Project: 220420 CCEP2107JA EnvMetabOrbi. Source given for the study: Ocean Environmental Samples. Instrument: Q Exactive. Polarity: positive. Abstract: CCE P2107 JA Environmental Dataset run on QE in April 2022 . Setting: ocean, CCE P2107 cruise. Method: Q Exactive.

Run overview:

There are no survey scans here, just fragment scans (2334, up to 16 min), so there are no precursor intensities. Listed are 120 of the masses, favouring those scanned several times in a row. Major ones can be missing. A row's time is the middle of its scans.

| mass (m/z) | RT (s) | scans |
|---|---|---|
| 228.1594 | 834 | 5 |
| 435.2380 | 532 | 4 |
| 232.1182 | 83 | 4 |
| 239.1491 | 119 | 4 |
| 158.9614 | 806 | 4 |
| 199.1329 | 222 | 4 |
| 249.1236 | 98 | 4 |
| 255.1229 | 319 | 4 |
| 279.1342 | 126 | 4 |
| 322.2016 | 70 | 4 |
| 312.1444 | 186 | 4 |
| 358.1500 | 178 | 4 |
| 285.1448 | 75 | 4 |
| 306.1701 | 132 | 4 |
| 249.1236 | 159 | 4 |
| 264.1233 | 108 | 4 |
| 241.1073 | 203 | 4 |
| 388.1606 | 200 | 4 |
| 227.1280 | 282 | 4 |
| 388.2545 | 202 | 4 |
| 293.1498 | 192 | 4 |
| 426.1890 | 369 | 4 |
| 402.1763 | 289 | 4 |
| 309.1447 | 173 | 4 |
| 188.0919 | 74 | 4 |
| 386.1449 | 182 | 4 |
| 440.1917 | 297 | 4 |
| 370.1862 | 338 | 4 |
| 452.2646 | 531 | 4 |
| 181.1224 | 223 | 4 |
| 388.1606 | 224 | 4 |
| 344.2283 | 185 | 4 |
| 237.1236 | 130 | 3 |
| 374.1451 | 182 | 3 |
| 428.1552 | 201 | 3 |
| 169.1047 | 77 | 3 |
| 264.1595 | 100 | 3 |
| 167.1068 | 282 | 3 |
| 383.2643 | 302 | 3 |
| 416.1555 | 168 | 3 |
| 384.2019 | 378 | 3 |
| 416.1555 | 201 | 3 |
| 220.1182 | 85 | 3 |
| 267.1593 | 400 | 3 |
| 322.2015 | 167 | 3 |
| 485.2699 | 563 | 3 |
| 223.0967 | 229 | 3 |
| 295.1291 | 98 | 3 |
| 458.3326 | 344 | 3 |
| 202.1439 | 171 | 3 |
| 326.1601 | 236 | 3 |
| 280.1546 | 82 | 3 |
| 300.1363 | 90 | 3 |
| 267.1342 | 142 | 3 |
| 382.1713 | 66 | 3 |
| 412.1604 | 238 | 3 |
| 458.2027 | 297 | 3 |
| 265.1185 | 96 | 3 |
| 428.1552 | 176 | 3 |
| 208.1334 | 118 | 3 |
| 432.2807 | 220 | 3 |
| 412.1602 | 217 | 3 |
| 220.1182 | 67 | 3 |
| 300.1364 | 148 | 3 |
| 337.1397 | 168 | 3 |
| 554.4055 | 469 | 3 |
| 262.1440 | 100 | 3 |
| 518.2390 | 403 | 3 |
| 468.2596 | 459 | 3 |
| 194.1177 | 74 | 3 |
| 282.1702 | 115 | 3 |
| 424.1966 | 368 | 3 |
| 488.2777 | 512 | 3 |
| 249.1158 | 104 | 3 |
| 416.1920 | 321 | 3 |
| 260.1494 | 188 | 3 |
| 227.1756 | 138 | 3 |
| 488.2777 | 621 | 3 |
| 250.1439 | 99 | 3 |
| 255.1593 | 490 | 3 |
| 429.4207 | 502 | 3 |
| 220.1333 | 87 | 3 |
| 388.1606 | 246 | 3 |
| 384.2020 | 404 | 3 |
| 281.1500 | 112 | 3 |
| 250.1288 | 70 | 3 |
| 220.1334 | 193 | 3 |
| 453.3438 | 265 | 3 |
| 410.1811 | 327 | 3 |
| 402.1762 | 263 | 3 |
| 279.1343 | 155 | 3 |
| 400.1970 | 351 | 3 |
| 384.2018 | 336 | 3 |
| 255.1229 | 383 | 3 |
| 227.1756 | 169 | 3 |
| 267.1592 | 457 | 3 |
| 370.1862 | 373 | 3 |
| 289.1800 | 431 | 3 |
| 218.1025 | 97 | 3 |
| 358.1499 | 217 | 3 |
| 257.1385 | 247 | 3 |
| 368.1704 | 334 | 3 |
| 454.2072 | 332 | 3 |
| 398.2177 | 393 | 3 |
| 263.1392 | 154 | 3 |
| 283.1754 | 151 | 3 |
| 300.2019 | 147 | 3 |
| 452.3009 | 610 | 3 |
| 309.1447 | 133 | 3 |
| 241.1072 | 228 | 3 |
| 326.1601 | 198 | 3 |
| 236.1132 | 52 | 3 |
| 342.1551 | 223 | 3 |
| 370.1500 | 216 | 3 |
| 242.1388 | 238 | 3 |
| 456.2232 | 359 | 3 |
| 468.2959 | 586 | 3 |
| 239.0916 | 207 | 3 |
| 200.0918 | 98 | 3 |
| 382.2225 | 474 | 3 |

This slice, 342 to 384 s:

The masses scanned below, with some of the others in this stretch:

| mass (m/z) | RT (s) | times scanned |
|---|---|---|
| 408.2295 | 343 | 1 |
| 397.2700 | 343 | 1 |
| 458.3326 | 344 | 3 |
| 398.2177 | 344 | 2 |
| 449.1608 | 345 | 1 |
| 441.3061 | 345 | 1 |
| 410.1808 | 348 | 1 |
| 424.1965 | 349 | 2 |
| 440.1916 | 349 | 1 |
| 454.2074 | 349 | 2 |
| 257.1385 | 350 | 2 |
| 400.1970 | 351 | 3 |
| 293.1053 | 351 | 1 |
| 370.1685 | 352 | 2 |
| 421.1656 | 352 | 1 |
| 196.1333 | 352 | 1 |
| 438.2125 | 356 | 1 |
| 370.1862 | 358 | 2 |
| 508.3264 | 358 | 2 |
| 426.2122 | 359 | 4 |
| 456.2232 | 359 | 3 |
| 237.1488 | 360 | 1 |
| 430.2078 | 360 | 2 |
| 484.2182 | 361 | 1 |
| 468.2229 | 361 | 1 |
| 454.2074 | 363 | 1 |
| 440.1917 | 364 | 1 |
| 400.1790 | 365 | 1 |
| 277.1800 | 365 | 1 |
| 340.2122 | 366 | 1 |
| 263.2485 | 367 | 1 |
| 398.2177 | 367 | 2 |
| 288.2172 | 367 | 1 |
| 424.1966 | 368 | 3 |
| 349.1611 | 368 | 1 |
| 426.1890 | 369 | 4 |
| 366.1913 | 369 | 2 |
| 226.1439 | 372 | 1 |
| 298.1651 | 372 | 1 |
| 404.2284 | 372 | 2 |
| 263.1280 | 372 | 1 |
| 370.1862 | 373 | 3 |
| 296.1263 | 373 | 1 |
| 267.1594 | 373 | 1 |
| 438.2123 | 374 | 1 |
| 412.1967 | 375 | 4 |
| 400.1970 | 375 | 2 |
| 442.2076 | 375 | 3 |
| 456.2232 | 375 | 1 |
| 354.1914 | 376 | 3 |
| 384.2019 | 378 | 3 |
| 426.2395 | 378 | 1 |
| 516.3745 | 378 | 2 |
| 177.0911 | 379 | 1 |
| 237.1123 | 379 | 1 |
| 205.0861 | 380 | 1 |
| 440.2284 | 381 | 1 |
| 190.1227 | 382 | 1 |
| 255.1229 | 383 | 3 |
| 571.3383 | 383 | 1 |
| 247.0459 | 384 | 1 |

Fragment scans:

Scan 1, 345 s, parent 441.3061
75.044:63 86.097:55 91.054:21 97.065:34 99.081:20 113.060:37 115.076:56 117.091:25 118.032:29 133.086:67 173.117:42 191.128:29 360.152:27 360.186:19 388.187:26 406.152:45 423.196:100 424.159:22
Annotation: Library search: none. No formula scored well. Fragments with one fitting formula: 173.117 C9H17O3+, 117.091 C6H13O2+, 115.076 C6H11O2+, 113.060 C6H9O2+, 99.081 C6H11O+, 97.065 C6H9O+, 91.054 C7H7+, 86.097 C5H12N+, 75.044 C3H7O2+.

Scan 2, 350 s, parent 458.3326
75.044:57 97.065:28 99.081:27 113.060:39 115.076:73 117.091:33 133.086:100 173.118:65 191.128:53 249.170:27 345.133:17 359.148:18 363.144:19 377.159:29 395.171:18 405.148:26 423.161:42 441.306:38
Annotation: Ion C21H48NO9+, likely [M+NH4]+ of C21H44O9; structure open. (p = 0.96).
Peak assignments:
m/z 75.044 C3H7O2+
m/z 97.065 C6H9O+
m/z 99.081 C6H11O+
m/z 113.060 C6H9O2+
m/z 115.076 C6H11O2+
m/z 117.091 C6H13O2+
m/z 173.118 C9H17O3+
m/z 191.128 C9H19O4+
m/z 249.170 C12H25O5+
m/z 441.306 C21H45O9+ (loss of NH3)

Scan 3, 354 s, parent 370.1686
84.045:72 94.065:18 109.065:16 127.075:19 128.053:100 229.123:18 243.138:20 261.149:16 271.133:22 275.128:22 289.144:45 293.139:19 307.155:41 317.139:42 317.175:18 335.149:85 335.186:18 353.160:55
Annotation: Ion C18H28NO5S+, likely [M+H]+ of C18H27NO5S; structure open. A better scan would help confirm this. (p = 0.78).
Peak assignments:
m/z 84.045 C4H6NO+
m/z 94.065 C6H8N+
m/z 109.065 C7H9O+
m/z 127.075 C7H11O2+
m/z 128.053 C6H10NS+
m/z 229.123 C15H17O2+
m/z 243.138 C16H19O2+
m/z 261.149 C16H21O3+ (loss of C2H7NO2S)
m/z 271.133 C17H19O3+
m/z 275.128 C16H19O4+
m/z 289.144 C17H21O4+
m/z 293.139 C16H21O5+ (loss of C2H7NS)
m/z 307.155 C17H23O5+ (loss of CH5NS)

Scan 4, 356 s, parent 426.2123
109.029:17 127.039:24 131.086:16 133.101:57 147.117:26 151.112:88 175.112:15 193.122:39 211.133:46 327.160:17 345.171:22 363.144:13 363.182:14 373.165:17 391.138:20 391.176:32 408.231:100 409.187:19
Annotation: Ion C21H32NO8+, likely [M+NH4]+ of C21H28O8; structure open. (p = 0.85).
Peak assignments:
m/z 109.029 C6H5O2+
m/z 127.039 C6H7O3+
m/z 147.117 C11H15+
m/z 151.112 C10H15O+
m/z 175.112 C12H15O+
m/z 193.122 C12H17O2+
m/z 211.133 C12H19O3+
m/z 327.160 C20H23O4+
m/z 345.171 C20H25O5+
m/z 363.144 C19H23O7+
m/z 373.165 C21H25O6+ (loss of 2 H2O + NH3)
m/z 391.176 C21H27O7+ (loss of H2O + NH3)
m/z 409.187 C21H29O8+ (loss of NH3)

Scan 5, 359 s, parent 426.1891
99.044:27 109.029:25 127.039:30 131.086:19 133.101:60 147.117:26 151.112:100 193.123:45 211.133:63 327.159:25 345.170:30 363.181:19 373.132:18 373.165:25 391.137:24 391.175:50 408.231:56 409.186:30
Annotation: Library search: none. Tentative formulas, best first: C17H33NO9P+, score 0.33; C22H29NNaO6+, score 0.13. Fragments with one fitting formula: 151.112 C10H15O+, 147.117 C11H15+, 127.039 C6H7O3+, 109.029 C6H5O2+, 99.044 C5H7O2+.

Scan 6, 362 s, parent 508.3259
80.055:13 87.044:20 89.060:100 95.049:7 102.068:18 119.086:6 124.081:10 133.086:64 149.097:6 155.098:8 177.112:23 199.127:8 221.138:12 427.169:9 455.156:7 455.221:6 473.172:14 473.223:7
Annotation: Best ion formula, uncertain: C28H46NO7+. A better scan would help confirm this. (p = 0.77).
Peak assignments:
m/z 87.044 C4H7O2+
m/z 95.049 C6H7O+
m/z 119.086 C9H11+

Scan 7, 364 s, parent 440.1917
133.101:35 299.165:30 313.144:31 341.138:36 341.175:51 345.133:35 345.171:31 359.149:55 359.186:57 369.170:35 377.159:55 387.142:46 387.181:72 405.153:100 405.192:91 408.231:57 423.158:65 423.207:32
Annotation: Ion C21H30NO9+, likely [M+NH4]+ of C21H26O9; structure open. (p = 0.93).
Peak assignments:
m/z 299.165 C19H23O3+ (loss of C2H7NO6)
m/z 313.144 C19H21O4+
m/z 341.138 C20H21O5+
m/z 345.133 C19H21O6+
m/z 345.171 C20H25O5+ (loss of CH5NO4)
m/z 359.149 C20H23O6+
m/z 377.159 C20H25O7+ (loss of CH5NO2)

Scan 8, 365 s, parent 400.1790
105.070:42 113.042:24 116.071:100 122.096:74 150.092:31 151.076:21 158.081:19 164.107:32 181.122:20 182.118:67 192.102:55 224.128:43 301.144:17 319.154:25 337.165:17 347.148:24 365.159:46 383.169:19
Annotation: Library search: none. Tentative formulas, best first: C19H30NO6S+, score 0.54. Assuming C19H30NO6S+: peaks explained: 337.165 C18H25O6+, 319.154 C18H23O5+, 301.144 C18H21O4+, 224.128 C12H18NO3+, 192.102 C11H14NO2+, 182.118 C10H16NO2+, 181.122 C11H17O2+, 164.107 C10H14NO+, 158.081 C7H12NO3+, 151.076 C9H11O2+, 150.092 C9H12NO+, 122.096 C8H12N+, 116.071 C5H10NO2+, 113.042 C6H9S+, 105.070 C8H9+.

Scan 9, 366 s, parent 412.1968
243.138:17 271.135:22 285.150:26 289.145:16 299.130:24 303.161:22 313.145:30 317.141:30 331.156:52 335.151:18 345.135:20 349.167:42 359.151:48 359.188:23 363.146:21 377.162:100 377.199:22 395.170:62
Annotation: Ion formula C20H30NO8+; adduct and structure open. A better scan would help confirm this.

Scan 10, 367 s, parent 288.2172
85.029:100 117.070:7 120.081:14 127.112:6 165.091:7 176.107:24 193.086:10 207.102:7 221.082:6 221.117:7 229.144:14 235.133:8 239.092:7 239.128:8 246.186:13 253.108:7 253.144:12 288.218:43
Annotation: Ion formula C15H30NO4+; adduct and structure open. (p = 0.99).
Peak assignments:
m/z 85.029 C4H5O2+
m/z 117.070 C9H9+
m/z 120.081 C8H10N+
m/z 127.112 C8H15O+ (loss of C7H15NO3)
m/z 229.144 C12H21O4+ (loss of C3H9N)
m/z 288.218 C15H30NO4+ precursor

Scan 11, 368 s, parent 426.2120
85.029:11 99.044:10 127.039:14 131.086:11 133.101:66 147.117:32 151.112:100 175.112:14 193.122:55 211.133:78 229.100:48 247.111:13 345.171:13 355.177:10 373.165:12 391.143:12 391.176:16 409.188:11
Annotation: Ion C21H32NO8+, likely [M+NH4]+ of C21H28O8; structure open. (p = 0.85).
Peak assignments:
m/z 85.029 C4H5O2+
m/z 99.044 C5H7O2+
m/z 127.039 C6H7O3+
m/z 147.117 C11H15+
m/z 151.112 C10H15O+
m/z 175.112 C12H15O+
m/z 193.122 C12H17O2+
m/z 211.133 C12H19O3+
m/z 345.171 C20H25O5+
m/z 373.165 C21H25O6+ (loss of 2 H2O + NH3)
m/z 391.176 C21H27O7+ (loss of H2O + NH3)

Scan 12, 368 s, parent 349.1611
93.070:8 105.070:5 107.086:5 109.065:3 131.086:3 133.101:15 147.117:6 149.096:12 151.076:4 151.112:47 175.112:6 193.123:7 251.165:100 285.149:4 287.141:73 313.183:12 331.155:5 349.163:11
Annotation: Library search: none. No formula scored well. Fragments with one fitting formula: 151.112 C10H15O+, 147.117 C11H15+, 93.070 C7H9+.

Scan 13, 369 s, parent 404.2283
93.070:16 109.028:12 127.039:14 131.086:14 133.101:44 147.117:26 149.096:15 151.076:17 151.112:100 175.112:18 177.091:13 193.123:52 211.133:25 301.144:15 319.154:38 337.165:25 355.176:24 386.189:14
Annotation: Ion C19H34NO8+, likely [M+NH4]+ of C19H30O8; structure open. (p = 1.00).
Ranked candidates for C19H30O8 [M+NH4]+:
0.16 CCC=CCC1C(=O)CCC1CC(=O)OCC1OC(OC)C(O)C(O)C1O (in silico)
0.84 something else
Peak assignments:
m/z 93.070 C7H9+
m/z 109.028 C6H5O2+
m/z 127.039 C6H7O3+
m/z 147.117 C11H15+
m/z 151.076 C9H11O2+
m/z 151.112 C10H15O+
m/z 175.112 C12H15O+
m/z 177.091 C11H13O2+
m/z 193.123 C12H17O2+
m/z 211.133 C12H19O3+ (loss of C7H15NO5)
m/z 301.144 C18H21O4+
m/z 319.154 C18H23O5+
m/z 337.165 C18H25O6+
m/z 355.176 C18H27O7+

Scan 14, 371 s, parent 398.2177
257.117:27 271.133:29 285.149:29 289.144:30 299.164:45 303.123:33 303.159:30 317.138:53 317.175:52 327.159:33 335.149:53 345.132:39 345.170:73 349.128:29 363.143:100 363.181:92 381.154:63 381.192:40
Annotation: Ion C20H32NO7+, likely [M+NH4]+ of C20H28O7; structure open. (p = 0.99).
Peak assignments:
m/z 271.133 C17H19O3+
m/z 285.149 C18H21O3+
m/z 289.144 C17H21O4+
m/z 299.164 C19H23O3+
m/z 303.123 C17H19O5+
m/z 303.159 C18H23O4+
m/z 317.138 C18H21O5+
m/z 317.175 C19H25O4+
m/z 327.159 C20H23O4+
m/z 335.149 C18H23O6+
m/z 345.170 C20H25O5+ (loss of 2 H2O + NH3)
m/z 363.181 C20H27O6+ (loss of H2O + NH3)
m/z 381.192 C20H29O7+ (loss of NH3)

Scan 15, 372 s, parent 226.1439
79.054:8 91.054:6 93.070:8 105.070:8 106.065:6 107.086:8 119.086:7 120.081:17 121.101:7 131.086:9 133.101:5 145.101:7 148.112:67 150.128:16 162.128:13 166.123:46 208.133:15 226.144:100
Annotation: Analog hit: 12-hydroxyjasmonic acid | O=C(O)CC1CCC(=O)C1CC=CCCO | [M+H]+ | delta -0.9840 | +HN -O. So [M+H]+ of C12H19NO3. The scaffold is a hypothesis.
Peak assignments:
m/z 79.054 C6H7+ (loss of C6H13NO3)
m/z 91.054 C7H7+ (loss of C5H13NO3)
m/z 93.070 C7H9+ (loss of C5H11NO3)
m/z 105.070 C8H9+ (loss of C4H11NO3)
m/z 106.065 C7H8N+ (loss of C5H12O3)
m/z 107.086 C8H11+ (loss of C4H9NO3)
m/z 119.086 C9H11+ (loss of C3H9NO3)
m/z 120.081 C8H10N+ (loss of C4H10O3)
m/z 148.112 C10H14N+ (loss of C2H6O3)
m/z 162.128 C11H16N+ (loss of CH2O2 + H2O)
m/z 166.123 C10H16NO+ (loss of C2H4O2)
m/z 208.133 C12H18NO2+ (loss of H2O)
m/z 226.144 C12H20NO3+ precursor

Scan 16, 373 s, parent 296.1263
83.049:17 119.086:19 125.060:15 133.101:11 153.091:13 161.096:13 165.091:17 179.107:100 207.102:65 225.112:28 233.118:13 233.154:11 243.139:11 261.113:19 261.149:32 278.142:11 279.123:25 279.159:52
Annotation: Best ion formula, uncertain: C13H23KNO4+. This ion alone may not settle the call. (p = 0.61).
Peak assignments:
m/z 83.049 C5H7O+
m/z 119.086 C9H11+
m/z 125.060 C7H9O2+ (loss of C6H14KNO2)
m/z 153.091 C9H13O2+ (loss of C4H10KNO2)
m/z 161.096 C11H13O+
m/z 165.091 C10H13O2+
m/z 179.107 C11H15O2+
m/z 207.102 C12H15O3+
m/z 225.112 C12H17O4+
m/z 261.113 C13H20KNO2+•

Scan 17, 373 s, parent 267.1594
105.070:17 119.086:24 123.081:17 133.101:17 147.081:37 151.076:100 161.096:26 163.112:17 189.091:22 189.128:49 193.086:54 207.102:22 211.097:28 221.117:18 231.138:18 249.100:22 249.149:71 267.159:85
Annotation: Ion C15H23O4+, likely [M+H]+ of C15H22O4; structure open. (p = 0.78).
Peak assignments:
m/z 105.070 C8H9+ (loss of C7H14O4)
m/z 119.086 C9H11+ (loss of C6H12O4)
m/z 123.081 C8H11O+ (loss of C7H12O3)
m/z 147.081 C10H11O+ (loss of C5H12O3)
m/z 151.076 C9H11O2+ (loss of C6H12O2)
m/z 161.096 C11H13O+ (loss of C4H10O3)
m/z 163.112 C11H15O+ (loss of C4H8O3)
m/z 189.091 C12H13O2+
m/z 189.128 C13H17O+ (loss of C2H6O3)
m/z 193.086 C11H13O3+ (loss of C4H10O)
m/z 207.102 C12H15O3+ (loss of C3H8O)
m/z 211.097 C11H15O4+ (loss of C4H8)
m/z 221.117 C13H17O3+ (loss of C2H6O)
m/z 231.138 C15H19O2+ (loss of 2 H2O)
m/z 249.149 C15H21O3+ (loss of H2O)
m/z 267.159 C15H23O4+ precursor

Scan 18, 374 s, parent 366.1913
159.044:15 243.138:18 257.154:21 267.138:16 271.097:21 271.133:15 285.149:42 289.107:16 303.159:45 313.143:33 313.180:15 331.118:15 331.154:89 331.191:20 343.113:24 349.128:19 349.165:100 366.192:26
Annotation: Ion formula C19H28NO6+; adduct and structure open. (p = 1.00).
Peak assignments:
m/z 159.044 C10H7O2+
m/z 243.138 C16H19O2+ (loss of C3H9NO4)
m/z 257.154 C17H21O2+ (loss of C2H7NO4)
m/z 267.138 C18H19O2+
m/z 271.097 C16H15O4+
m/z 271.133 C17H19O3+
m/z 285.149 C18H21O3+
m/z 289.107 C16H17O5+
m/z 303.159 C18H23O4+ (loss of CH5NO2)
m/z 313.143 C19H21O4+ (loss of 2 H2O + NH3)
m/z 331.154 C19H23O5+ (loss of H2O + NH3)
m/z 349.165 C19H25O6+ (loss of NH3)
m/z 366.192 C19H28NO6+ precursor

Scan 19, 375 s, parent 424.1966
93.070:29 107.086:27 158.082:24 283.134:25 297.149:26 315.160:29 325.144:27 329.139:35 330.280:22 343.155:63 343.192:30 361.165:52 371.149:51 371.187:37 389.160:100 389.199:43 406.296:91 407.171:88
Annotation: Ion formula C21H30NO8+; adduct and structure open. (p = 0.98).
Peak assignments:
m/z 93.070 C7H9+
m/z 107.086 C8H11+
m/z 158.082 C7H12NO3+
m/z 283.134 C18H19O3+
m/z 297.149 C19H21O3+
m/z 315.160 C19H23O4+ (loss of C2H7NO4)
m/z 325.144 C20H21O4+
m/z 329.139 C19H21O5+
m/z 343.155 C20H23O5+
m/z 361.165 C20H25O6+ (loss of CH5NO2)
m/z 371.149 C21H23O6+ (loss of 2 H2O + NH3)
m/z 389.160 C21H25O7+ (loss of H2O + NH3)
m/z 407.171 C21H27O8+ (loss of NH3)

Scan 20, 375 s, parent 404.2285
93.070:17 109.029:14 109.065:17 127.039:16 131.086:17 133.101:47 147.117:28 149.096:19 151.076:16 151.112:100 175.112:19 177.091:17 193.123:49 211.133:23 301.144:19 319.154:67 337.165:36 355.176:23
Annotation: Ion C19H34NO8+, likely [M+NH4]+ of C19H30O8; structure open. (p = 0.99).
Ranked candidates for C19H30O8 [M+NH4]+:
0.16 CCC=CCC1C(=O)CCC1CC(=O)OCC1OC(OC)C(O)C(O)C1O (in silico)
0.84 something else
Peak assignments:
m/z 93.070 C7H9+
m/z 109.029 C6H5O2+
m/z 109.065 C7H9O+
m/z 127.039 C6H7O3+
m/z 147.117 C11H15+
m/z 151.076 C9H11O2+
m/z 151.112 C10H15O+
m/z 175.112 C12H15O+
m/z 177.091 C11H13O2+
m/z 193.123 C12H17O2+
m/z 211.133 C12H19O3+ (loss of C7H15NO5)
m/z 301.144 C18H21O4+
m/z 319.154 C18H23O5+
m/z 337.165 C18H25O6+
m/z 355.176 C18H27O7+

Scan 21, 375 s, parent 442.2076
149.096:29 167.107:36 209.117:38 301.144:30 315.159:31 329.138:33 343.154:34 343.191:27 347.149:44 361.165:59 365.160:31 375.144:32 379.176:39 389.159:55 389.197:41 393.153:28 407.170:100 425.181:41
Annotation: Ion C21H32NO9+, likely [M+NH4]+ of C21H28O9; structure open. (p = 0.95).
Peak assignments:
m/z 167.107 C10H15O2+
m/z 209.117 C12H17O3+
m/z 301.144 C18H21O4+
m/z 315.159 C19H23O4+
m/z 329.138 C19H21O5+
m/z 343.154 C20H23O5+
m/z 347.149 C19H23O6+
m/z 361.165 C20H25O6+
m/z 365.160 C19H25O7+ (loss of C2H7NO2)
m/z 375.144 C20H23O7+
m/z 379.176 C20H27O7+ (loss of CH5NO2)
m/z 407.170 C21H27O8+ (loss of H2O + NH3)
m/z 425.181 C21H29O9+ (loss of NH3)

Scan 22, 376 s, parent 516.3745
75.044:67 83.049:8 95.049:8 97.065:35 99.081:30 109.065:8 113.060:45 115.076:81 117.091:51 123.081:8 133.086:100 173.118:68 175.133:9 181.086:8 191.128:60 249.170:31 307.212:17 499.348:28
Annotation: Ion C24H54NO10+, likely [M+NH4]+ of C24H50O10; structure open. (p = 0.93).
Peak assignments:
m/z 75.044 C3H7O2+
m/z 83.049 C5H7O+
m/z 95.049 C6H7O+
m/z 97.065 C6H9O+
m/z 99.081 C6H11O+
m/z 109.065 C7H9O+
m/z 113.060 C6H9O2+
m/z 115.076 C6H11O2+
m/z 117.091 C6H13O2+
m/z 123.081 C8H11O+
m/z 173.118 C9H17O3+
m/z 175.133 C9H19O3+
m/z 181.086 C10H13O3+
m/z 191.128 C9H19O4+
m/z 249.170 C12H25O5+
m/z 499.348 C24H51O10+ (loss of NH3)

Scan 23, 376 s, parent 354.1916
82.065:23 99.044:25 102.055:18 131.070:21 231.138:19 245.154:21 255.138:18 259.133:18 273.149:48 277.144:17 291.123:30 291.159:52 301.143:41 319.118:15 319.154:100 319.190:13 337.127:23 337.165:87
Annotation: Ion formula C18H28NO6+; adduct and structure open. (p = 1.00).
Peak assignments:
m/z 99.044 C5H7O2+
m/z 131.070 C6H11O3+
m/z 231.138 C15H19O2+ (loss of C3H9NO4)
m/z 245.154 C16H21O2+ (loss of C2H7NO4)
m/z 255.138 C17H19O2+
m/z 259.133 C16H19O3+
m/z 273.149 C17H21O3+
m/z 277.144 C16H21O4+ (loss of C2H7NO2)
m/z 291.123 C16H19O5+
m/z 291.159 C17H23O4+ (loss of CH5NO2)
m/z 301.143 C18H21O4+ (loss of 2 H2O + NH3)
m/z 319.154 C18H23O5+ (loss of H2O + NH3)
m/z 337.165 C18H25O6+ (loss of NH3)

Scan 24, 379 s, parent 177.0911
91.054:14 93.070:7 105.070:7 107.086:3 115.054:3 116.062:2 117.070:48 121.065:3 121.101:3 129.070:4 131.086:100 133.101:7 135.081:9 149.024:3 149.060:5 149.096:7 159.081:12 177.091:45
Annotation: Ion formula C11H13O2+; adduct and structure open. (p = 1.00).
Peak assignments:
m/z 91.054 C7H7+ (loss of C4H6O2)
m/z 93.070 C7H9+ (loss of C4H4O2)
m/z 105.070 C8H9+ (loss of C3H4O2)
m/z 117.070 C9H9+ (loss of C2H4O2)
m/z 135.081 C9H11O+ (loss of C2H2O)
m/z 149.060 C9H9O2+ (loss of C2H4)
m/z 159.081 C11H11O+ (loss of H2O)
m/z 177.091 C11H13O2+ precursor

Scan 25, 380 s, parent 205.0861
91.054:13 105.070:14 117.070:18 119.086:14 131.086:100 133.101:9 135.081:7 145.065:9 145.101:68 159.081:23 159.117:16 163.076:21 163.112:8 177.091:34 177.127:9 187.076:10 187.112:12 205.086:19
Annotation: Ion formula C12H13O3+; adduct and structure open. (p = 1.00).
Peak assignments:
m/z 91.054 C7H7+ (loss of C5H6O3)
m/z 105.070 C8H9+ (loss of C4H4O3)
m/z 117.070 C9H9+ (loss of C3H4O3)
m/z 119.086 C9H11+ (loss of C3H2O3)
m/z 135.081 C9H11O+ (loss of C3H2O2)
m/z 145.065 C10H9O+ (loss of C2H4O2)
m/z 159.081 C11H11O+ (loss of CH2O2)
m/z 163.076 C10H11O2+ (loss of C2H2O)
m/z 177.091 C11H13O2+ (loss of CO)
m/z 187.076 C12H11O2+ (loss of H2O)
m/z 205.086 C12H13O3+ precursor

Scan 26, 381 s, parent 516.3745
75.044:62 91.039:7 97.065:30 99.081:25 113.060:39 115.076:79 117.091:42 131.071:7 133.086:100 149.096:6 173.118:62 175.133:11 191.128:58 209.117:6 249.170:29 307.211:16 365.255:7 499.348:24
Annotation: Ion C24H54NO10+, likely [M+NH4]+ of C24H50O10; structure open. (p = 0.95).
Peak assignments:
m/z 75.044 C3H7O2+
m/z 91.039 C3H7O3+
m/z 97.065 C6H9O+
m/z 99.081 C6H11O+
m/z 113.060 C6H9O2+
m/z 115.076 C6H11O2+
m/z 117.091 C6H13O2+
m/z 131.071 C6H11O3+
m/z 173.118 C9H17O3+
m/z 175.133 C9H19O3+
m/z 191.128 C9H19O4+
m/z 209.117 C12H17O3+
m/z 249.170 C12H25O5+
m/z 499.348 C24H51O10+ (loss of NH3)

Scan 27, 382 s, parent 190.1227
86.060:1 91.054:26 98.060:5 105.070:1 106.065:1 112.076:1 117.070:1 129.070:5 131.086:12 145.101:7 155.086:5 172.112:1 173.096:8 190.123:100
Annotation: Ion C12H16NO+, likely [M+H]+ of C12H15NO; structure open. (p = 0.96).
Peak assignments:
m/z 91.054 C7H7+ (loss of C5H9NO)
m/z 98.060 C5H8NO+ (loss of C7H8)
m/z 105.070 C8H9+ (loss of C4H7NO)
m/z 112.076 C6H10NO+ (loss of C6H6)
m/z 129.070 C10H9+ (loss of C2H7NO)
m/z 155.086 C12H11+ (loss of H2O + NH3)
m/z 173.096 C12H13O+ (loss of NH3)
m/z 190.123 C12H16NO+ precursor

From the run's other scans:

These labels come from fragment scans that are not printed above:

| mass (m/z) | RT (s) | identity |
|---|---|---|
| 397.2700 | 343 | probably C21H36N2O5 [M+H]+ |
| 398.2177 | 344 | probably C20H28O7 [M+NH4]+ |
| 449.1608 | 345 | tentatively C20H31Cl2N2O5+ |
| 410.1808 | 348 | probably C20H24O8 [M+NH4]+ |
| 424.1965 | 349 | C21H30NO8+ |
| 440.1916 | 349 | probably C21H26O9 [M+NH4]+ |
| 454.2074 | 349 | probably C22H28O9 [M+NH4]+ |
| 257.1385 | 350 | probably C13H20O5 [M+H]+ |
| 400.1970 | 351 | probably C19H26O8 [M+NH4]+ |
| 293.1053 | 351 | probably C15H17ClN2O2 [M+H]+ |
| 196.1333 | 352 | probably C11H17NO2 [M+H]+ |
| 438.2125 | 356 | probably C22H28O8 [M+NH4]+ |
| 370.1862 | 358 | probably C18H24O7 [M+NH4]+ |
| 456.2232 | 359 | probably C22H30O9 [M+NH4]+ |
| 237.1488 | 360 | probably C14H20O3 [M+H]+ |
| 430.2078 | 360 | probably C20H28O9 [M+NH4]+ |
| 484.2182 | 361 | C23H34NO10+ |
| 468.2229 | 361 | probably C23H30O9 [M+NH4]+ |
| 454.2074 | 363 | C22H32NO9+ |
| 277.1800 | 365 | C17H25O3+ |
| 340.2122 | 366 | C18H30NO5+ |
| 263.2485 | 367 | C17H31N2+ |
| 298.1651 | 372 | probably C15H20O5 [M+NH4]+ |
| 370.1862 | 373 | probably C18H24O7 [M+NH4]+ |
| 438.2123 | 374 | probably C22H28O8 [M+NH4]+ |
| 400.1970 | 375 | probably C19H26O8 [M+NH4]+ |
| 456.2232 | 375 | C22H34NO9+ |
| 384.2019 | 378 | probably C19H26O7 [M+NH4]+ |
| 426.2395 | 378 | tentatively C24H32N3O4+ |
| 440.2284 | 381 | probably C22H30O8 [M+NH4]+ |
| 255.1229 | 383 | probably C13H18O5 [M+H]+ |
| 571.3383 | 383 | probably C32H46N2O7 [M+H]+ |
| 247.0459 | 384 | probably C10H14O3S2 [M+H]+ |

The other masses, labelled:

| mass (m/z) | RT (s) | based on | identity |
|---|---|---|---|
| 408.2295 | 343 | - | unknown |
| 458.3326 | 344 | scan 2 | probably C21H44O9 [M+NH4]+ |
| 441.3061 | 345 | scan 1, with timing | probably [M+H]+ of the molecule that gives 458.3326 (C21H44O9) |
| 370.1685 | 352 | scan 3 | probably C18H27NO5S [M+H]+ |
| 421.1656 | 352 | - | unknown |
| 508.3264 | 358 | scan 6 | tentatively C28H46NO7+ |
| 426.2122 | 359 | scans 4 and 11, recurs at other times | probably C21H28O8 [M+NH4]+ (perhaps background, or a peak's tail) |
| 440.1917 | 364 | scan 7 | probably C21H26O9 [M+NH4]+ |
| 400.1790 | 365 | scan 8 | unknown |
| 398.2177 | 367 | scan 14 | probably C20H28O7 [M+NH4]+ |
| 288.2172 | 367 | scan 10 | C15H30NO4+ |
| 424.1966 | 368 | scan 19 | C21H30NO8+ |
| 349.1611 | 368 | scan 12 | unknown |
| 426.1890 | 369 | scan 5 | unknown |
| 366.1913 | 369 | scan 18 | C19H28NO6+ |
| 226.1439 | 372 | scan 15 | probably C12H19NO3 [M+H]+ |
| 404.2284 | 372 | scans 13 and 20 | probably C19H30O8 [M+NH4]+ |
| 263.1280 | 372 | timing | probably [M+H-H2O]+ of the molecule that gives 298.1651 (C15H20O5) |
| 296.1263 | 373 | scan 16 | tentatively C13H23KNO4+ |
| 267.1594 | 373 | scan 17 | probably C15H22O4 [M+H]+ |
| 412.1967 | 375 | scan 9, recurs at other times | probably C20H30NO8+ (perhaps background, or a peak's tail) |
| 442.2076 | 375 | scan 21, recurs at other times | probably C21H28O9 [M+NH4]+ (perhaps background, or a peak's tail) |
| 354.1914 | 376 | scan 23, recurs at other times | C18H28NO6+ (perhaps background, or a peak's tail) |
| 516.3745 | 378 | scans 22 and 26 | probably C24H50O10 [M+NH4]+ |
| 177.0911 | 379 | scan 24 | C11H13O2+ |
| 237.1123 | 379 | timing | probably [M+H-H2O]+ of the molecule that gives 255.1229 (C13H18O5) |
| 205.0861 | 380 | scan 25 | C12H13O3+ |
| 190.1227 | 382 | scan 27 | probably C12H15NO [M+H]+ |

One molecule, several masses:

- At 344 s, 2 masses probably come from one molecule, C21H44O9: 458.3326 [M+NH4]+ and 441.3061 [M+H]+.
- At 372 s, 2 masses probably come from one molecule, C15H20O5: 298.1651 [M+NH4]+ and 263.1280 [M+H-H2O]+.
- At 383 s, 2 masses probably come from one molecule, C13H18O5: 255.1229 [M+H]+ and 237.1123 [M+H-H2O]+.